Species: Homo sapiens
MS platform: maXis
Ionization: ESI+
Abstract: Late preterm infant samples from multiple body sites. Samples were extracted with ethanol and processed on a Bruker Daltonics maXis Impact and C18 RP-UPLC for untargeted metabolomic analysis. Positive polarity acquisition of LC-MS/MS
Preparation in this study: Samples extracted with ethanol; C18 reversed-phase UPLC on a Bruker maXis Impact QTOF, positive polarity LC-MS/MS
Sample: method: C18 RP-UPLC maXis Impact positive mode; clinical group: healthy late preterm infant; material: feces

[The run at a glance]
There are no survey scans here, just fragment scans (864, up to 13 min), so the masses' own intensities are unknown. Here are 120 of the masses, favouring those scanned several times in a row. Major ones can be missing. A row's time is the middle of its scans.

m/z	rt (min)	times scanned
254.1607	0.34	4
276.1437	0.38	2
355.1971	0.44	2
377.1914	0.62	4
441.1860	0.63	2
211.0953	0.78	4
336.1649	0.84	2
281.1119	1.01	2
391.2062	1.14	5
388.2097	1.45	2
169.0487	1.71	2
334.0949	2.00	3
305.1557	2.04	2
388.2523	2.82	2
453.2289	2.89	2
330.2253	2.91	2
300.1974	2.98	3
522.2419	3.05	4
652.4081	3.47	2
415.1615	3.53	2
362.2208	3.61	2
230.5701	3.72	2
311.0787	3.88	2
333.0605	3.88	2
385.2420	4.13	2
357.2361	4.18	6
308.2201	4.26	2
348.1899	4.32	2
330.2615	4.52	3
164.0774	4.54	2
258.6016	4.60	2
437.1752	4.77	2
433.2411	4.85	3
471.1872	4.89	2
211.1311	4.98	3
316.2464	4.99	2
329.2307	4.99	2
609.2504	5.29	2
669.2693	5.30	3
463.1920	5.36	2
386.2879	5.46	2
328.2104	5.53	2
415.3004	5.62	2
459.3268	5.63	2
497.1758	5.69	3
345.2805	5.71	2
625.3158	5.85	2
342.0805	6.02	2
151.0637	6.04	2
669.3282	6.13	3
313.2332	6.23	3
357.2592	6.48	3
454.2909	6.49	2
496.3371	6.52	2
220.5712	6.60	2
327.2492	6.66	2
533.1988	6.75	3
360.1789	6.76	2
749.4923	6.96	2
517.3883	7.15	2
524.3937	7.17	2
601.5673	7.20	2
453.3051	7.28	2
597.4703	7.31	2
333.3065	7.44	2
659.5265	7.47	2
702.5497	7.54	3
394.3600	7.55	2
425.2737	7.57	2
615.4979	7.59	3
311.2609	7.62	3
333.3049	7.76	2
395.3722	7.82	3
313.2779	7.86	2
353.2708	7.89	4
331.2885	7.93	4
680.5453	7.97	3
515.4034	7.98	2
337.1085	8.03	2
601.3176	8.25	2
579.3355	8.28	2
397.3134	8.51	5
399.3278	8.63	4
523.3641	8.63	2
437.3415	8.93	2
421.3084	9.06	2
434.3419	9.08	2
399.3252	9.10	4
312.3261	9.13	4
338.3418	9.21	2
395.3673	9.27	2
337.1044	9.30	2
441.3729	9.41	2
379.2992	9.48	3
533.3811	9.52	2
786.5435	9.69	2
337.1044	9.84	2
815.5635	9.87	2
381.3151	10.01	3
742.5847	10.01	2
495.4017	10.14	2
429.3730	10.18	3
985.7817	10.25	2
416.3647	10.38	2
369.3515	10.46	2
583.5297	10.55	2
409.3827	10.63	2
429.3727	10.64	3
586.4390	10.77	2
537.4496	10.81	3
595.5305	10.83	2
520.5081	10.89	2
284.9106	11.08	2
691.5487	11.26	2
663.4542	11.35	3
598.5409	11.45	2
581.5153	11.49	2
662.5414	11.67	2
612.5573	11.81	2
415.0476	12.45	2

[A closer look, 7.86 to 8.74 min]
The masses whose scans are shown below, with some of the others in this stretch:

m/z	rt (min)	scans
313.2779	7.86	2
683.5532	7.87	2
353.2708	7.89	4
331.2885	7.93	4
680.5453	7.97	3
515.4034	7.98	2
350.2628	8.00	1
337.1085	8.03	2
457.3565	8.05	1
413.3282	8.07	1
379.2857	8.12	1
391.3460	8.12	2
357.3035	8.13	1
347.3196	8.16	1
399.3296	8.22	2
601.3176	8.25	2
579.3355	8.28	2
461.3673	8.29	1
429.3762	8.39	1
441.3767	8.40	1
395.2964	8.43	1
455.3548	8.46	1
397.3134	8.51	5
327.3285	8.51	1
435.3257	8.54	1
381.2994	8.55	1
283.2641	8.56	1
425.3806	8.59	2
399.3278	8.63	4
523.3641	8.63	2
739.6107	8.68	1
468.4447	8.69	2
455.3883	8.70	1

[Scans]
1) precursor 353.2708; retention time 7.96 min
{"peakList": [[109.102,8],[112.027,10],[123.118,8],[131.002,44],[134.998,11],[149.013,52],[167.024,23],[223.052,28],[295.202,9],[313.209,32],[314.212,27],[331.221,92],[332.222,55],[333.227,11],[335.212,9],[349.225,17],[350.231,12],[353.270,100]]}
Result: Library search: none. No formula scored well. Low-mass fragments fit 123.118 C9H15+, 109.102 C8H13+.

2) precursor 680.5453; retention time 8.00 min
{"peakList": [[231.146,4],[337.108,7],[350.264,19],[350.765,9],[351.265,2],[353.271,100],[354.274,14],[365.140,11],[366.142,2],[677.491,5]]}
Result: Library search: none. Ranked ion formulas (unconfirmed): C40H74NO7+ 0.20.

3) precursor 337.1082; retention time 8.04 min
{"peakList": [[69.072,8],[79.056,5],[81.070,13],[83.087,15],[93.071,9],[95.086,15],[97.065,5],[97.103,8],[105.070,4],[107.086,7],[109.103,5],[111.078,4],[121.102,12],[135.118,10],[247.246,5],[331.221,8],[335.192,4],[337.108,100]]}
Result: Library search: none. No formula scored well. Low-mass fragments fit 121.102 C9H13+, 107.086 C8H11+, 95.086 C7H11+, 93.071 C7H9+, 83.087 C6H11+, 81.070 C6H9+.

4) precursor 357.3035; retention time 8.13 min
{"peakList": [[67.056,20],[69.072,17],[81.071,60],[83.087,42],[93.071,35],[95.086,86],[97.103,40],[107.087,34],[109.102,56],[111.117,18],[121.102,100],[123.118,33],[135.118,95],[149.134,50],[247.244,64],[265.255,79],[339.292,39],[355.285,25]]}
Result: C21H41O4+; most likely C21H40O4 as [M+H]+. No structure assigned.
Peak formulas, by exact mass:
81.071 = C6H9+
83.087 = C6H11+
93.071 = C7H9+
95.086 = C7H11+
107.087 = C8H11+
109.102 = C8H13+
111.117 = C8H15+
121.102 = C9H13+
123.118 = C9H15+
135.118 = C10H15+

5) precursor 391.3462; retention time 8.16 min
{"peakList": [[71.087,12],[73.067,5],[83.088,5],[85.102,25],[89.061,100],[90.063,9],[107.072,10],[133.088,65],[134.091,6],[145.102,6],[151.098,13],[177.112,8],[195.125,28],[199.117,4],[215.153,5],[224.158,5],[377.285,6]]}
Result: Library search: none. No formula scored well. Low-mass fragments fit 89.061 C4H9O2+, 85.102 C6H13+, 71.087 C5H11+. Possible markers: 89.061 (polyethylene glycol unit).

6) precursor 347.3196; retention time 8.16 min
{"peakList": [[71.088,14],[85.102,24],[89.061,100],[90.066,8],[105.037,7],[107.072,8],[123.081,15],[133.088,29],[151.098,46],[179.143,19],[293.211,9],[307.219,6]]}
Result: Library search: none. No formula scored well. Low-mass fragments fit 89.061 C4H9O2+, 85.102 C6H13+. Possible markers: 89.061 (polyethylene glycol unit).

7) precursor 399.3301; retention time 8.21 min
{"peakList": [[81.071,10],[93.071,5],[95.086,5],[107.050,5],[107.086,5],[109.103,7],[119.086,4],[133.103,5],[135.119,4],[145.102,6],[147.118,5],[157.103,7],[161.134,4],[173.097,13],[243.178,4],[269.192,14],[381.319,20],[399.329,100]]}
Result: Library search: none. No formula scored well. Losses from the precursor: H2O to 381.319. Low-mass fragments fit 107.086 C8H11+, 95.086 C7H11+, 93.071 C7H9+, 81.071 C6H9+.

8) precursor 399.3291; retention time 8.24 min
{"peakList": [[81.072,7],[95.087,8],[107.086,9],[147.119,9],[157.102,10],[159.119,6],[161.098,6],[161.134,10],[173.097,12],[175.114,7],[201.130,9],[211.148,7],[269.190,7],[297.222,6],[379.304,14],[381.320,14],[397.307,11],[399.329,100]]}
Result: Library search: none. No formula scored well. Losses from the precursor: H2O to 381.320. Low-mass fragments fit 107.086 C8H11+.

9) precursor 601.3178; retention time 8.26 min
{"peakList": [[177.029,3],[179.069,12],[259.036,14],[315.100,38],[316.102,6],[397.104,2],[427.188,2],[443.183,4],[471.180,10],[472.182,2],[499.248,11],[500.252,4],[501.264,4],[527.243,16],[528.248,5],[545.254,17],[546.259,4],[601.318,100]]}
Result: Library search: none. Ranked ion formulas (unconfirmed): C28H50NaO12+ 0.08. Losses from the precursor: C4H8 to 545.254.

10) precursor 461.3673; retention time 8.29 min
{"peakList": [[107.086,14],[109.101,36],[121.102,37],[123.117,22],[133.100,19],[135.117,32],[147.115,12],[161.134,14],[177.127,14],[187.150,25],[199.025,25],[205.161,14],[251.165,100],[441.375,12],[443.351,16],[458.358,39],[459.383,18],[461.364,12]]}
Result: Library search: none. No formula scored well. Low-mass fragments fit 135.117 C10H15+, 123.117 C9H15+, 121.102 C9H13+, 109.101 C8H13+, 107.086 C8H11+.

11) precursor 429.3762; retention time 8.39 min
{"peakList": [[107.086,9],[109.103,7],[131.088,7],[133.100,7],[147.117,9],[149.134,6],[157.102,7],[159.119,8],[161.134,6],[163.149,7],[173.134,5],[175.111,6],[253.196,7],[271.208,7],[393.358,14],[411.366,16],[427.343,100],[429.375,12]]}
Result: Tentative composition C29H49O2+. A better scan would help confirm this. Some main peaks are unassigned, so the spectrum may be mixed.

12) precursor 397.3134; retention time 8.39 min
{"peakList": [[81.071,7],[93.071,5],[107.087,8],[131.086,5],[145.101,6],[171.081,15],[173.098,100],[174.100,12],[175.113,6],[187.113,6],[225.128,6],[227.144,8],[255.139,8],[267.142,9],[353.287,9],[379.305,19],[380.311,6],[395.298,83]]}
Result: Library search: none. No formula scored well. Losses from the precursor: H2O to 379.305. Low-mass fragments fit 107.087 C8H11+, 81.071 C6H9+.

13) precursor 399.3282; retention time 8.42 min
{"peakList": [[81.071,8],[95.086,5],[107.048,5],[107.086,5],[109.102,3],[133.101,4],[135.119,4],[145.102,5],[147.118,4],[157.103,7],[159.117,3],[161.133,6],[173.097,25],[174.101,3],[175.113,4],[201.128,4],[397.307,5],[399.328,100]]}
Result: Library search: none. Ranked ion formulas (unconfirmed): C27H43O2+ 0.57; C24H47O2S+ 0.11. Assuming C27H43O2+: fragment formulas: 201.128 C14H17O+, 175.113 C12H15O+, 173.097 C12H13O+, 161.133 C12H17+, 159.117 C12H15+, 147.118 C11H15+, 145.102 C11H13+, 133.101 C10H13+, 109.102 C8H13+, 107.086 C8H11+, 107.048 C7H7O+, 95.086 C7H11+, 81.071 C6H9+.

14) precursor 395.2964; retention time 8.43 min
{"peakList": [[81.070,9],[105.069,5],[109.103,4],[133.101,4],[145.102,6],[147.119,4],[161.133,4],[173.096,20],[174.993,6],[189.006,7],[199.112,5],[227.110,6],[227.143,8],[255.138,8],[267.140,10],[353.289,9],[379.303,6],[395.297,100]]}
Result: Tentative composition C27H39O2+. This spectrum alone may not be enough to confirm it.
Peak formulas, by exact mass:
81.070 = C6H9+
105.069 = C8H9+
133.101 = C10H13+
161.133 = C12H17+
173.096 = C12H13O+
199.112 = C14H15O+
227.143 = C16H19O+
255.138 = C17H19O2+
395.297 = precursor

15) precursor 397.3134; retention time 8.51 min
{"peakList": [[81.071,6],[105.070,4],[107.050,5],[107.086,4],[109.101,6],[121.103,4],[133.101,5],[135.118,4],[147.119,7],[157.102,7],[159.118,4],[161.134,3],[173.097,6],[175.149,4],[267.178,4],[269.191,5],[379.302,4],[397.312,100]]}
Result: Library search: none. No formula scored well. Losses from the precursor: H2O to 379.302. Low-mass fragments fit 109.101 C8H13+, 107.086 C8H11+, 81.071 C6H9+.

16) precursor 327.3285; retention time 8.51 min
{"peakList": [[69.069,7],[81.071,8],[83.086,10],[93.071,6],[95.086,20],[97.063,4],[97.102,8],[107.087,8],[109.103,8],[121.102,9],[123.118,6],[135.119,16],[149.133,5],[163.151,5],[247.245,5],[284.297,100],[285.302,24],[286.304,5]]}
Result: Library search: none. No formula scored well. Low-mass fragments fit 123.118 C9H15+, 121.102 C9H13+, 97.102 C7H13+, 95.086 C7H11+, 93.071 C7H9+, 83.086 C6H11+, 81.071 C6H9+, 69.069 C5H9+.

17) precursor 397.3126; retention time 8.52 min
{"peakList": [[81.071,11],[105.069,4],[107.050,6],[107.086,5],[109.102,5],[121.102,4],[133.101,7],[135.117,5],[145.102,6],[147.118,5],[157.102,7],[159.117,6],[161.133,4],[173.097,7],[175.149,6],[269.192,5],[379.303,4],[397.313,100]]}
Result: Tentative composition C27H41O2+. A better scan would help confirm this.
Peak formulas, by exact mass:
81.071 = C6H9+
105.069 = C8H9+
107.050 = C7H7O+
107.086 = C8H11+
109.102 = C8H13+
121.102 = C9H13+
133.101 = C10H13+
135.117 = C10H15+
145.102 = C11H13+
147.118 = C11H15+
157.102 = C12H13+
159.117 = C12H15+
161.133 = C12H17+
175.149 = C13H19+
397.313 = precursor

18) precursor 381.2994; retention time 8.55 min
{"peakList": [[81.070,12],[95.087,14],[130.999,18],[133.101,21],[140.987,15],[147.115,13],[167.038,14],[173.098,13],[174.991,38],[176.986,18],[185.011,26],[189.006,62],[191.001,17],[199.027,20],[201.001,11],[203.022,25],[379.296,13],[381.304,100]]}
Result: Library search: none. No formula scored well. Low-mass fragments fit 95.087 C7H11+, 81.070 C6H9+.

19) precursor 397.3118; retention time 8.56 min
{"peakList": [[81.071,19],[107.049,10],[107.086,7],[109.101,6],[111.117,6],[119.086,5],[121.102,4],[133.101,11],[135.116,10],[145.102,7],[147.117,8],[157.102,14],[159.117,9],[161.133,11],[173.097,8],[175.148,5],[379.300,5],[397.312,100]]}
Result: Tentative composition C27H41O2+. A better scan would help confirm this.
Peak formulas, by exact mass:
81.071 = C6H9+
107.049 = C7H7O+
107.086 = C8H11+
109.101 = C8H13+
111.117 = C8H15+
119.086 = C9H11+
121.102 = C9H13+
133.101 = C10H13+
135.116 = C10H15+
145.102 = C11H13+
147.117 = C11H15+
157.102 = C12H13+
159.117 = C12H15+
161.133 = C12H17+
173.097 = C12H13O+
175.148 = C13H19+
379.300 = C27H39O+ (loss of H2O)
397.312 = precursor

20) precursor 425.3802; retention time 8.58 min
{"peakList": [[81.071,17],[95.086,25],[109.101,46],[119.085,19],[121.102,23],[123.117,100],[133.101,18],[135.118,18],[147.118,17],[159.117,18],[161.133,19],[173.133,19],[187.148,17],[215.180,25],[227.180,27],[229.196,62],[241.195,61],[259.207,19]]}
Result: Formula only (level 4): ion C30H49O+; adduct uncertain.
Peak formulas, by exact mass:
81.071 = C6H9+
95.086 = C7H11+
109.101 = C8H13+
119.085 = C9H11+
121.102 = C9H13+
123.117 = C9H15+
133.101 = C10H13+
135.118 = C10H15+
147.118 = C11H15+
159.117 = C12H15+
161.133 = C12H17+
173.133 = C13H17+
187.148 = C14H19+
215.180 = C16H23+
227.180 = C17H23+
229.196 = C17H25+
241.195 = C18H25+
259.207 = C18H27O+

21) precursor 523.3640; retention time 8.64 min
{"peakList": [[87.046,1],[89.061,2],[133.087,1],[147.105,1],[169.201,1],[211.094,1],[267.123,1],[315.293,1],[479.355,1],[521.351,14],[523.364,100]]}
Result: Tentative composition C28H52NaO7+. A better scan would help confirm this.

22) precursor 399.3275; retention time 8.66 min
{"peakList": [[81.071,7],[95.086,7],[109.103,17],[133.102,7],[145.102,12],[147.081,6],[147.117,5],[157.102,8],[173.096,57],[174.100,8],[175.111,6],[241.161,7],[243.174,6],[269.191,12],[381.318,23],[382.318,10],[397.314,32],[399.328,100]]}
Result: Composition C27H43O2+; not identified further. A better scan would help confirm this.
Candidates for C27H42O2 [M+H]+, with the chance of each:
CC(C)CCCC(C)C1CCC2C3=C(CCC21C)C1(C)CCC(O)CC1=CC3=O: 0.10
CC(C)CCCC(C)C1CCC2C3C=CC4=CC(=O)C(O)CC4(C)C3CCC12C: 0.03
other: 0.87
Peak formulas, by exact mass:
81.071 = C6H9+
95.086 = C7H11+
133.102 = C10H13+
145.102 = C11H13+
147.081 = C10H11O+
147.117 = C11H15+
173.096 = C12H13O+
175.111 = C12H15O+
243.174 = C17H23O+
269.191 = C19H25O+
399.328 = precursor

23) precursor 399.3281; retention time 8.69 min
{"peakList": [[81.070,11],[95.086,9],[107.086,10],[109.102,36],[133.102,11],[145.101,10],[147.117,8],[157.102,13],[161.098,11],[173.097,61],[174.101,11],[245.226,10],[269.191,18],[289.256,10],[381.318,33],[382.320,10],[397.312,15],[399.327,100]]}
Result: C27H43O2+; most likely C27H42O2 as [M+H]+. No structure assigned.
Candidates for C27H42O2 [M+H]+, with the chance of each:
CC(C)CCCC(C)C1CCC2C3=C(CCC21C)C1(C)CCC(O)CC1=CC3=O: 0.11
CC(C)CCCC(C)C1CCC2C3C=CC4=CC(=O)C(O)CC4(C)C3CCC12C: 0.03
other: 0.86
Peak formulas, by exact mass:
81.070 = C6H9+
95.086 = C7H11+
107.086 = C8H11+
109.102 = C8H13+
133.102 = C10H13+
145.101 = C11H13+
147.117 = C11H15+
157.102 = C12H13+
245.226 = C18H29+
269.191 = C19H25O+
399.327 = precursor

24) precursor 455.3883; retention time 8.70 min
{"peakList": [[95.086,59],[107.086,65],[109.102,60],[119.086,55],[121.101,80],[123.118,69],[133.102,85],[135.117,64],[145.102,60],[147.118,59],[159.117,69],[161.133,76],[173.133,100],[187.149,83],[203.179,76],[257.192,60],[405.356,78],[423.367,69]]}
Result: Tentative composition C31H51O2+.
Candidates for C31H50O2 [M+H]+, with the chance of each:
alpha-Spinasterol acetate, CCC(C=CC(C)C1CCC2C3=CCC4CC(OC(C)=O)CCC4(C)C3CCC21C)C(C)C: 0.10
other: 0.90
Peak formulas, by exact mass:
95.086 = C7H11+
107.086 = C8H11+
109.102 = C8H13+
119.086 = C9H11+
121.101 = C9H13+
123.118 = C9H15+
133.102 = C10H13+
135.117 = C10H15+
145.102 = C11H13+
159.117 = C12H15+
161.133 = C12H17+
173.133 = C13H17+
187.149 = C14H19+
203.179 = C15H23+
257.192 = C18H25O+

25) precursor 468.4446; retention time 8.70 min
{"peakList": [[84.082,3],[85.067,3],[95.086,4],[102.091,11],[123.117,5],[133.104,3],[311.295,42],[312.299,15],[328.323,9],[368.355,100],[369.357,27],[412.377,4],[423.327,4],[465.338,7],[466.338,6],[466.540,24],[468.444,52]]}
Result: Tentative composition C29H58NO3+. A better scan would help confirm this.

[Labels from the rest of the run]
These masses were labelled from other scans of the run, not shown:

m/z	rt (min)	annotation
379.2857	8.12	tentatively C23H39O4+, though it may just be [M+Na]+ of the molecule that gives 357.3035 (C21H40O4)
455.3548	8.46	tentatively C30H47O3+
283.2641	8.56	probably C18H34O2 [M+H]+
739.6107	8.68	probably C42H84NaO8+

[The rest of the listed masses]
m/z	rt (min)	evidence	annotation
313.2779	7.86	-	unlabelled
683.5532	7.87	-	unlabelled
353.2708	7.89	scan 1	unlabelled
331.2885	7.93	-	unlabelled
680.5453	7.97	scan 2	unlabelled
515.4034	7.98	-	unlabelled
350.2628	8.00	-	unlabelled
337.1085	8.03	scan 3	unlabelled
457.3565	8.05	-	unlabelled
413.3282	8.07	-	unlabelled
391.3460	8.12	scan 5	unlabelled
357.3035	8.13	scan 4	probably C21H40O4 [M+H]+
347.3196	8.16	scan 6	unlabelled
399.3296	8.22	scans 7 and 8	unlabelled
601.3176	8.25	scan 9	unlabelled
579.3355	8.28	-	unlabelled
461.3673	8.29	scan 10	unlabelled
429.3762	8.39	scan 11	tentatively C29H49O2+ (the spectrum may be mixed)
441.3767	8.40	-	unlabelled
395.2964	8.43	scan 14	tentatively C27H39O2+
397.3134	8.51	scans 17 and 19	tentatively C27H41O2+
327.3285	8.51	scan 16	unlabelled
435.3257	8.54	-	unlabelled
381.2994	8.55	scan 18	unlabelled
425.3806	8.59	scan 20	C30H49O+
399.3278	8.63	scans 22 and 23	probably C27H42O2 [M+H]+
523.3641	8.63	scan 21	tentatively C28H52NaO7+
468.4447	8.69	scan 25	tentatively C29H58NO3+
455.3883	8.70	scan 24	tentatively C31H51O2+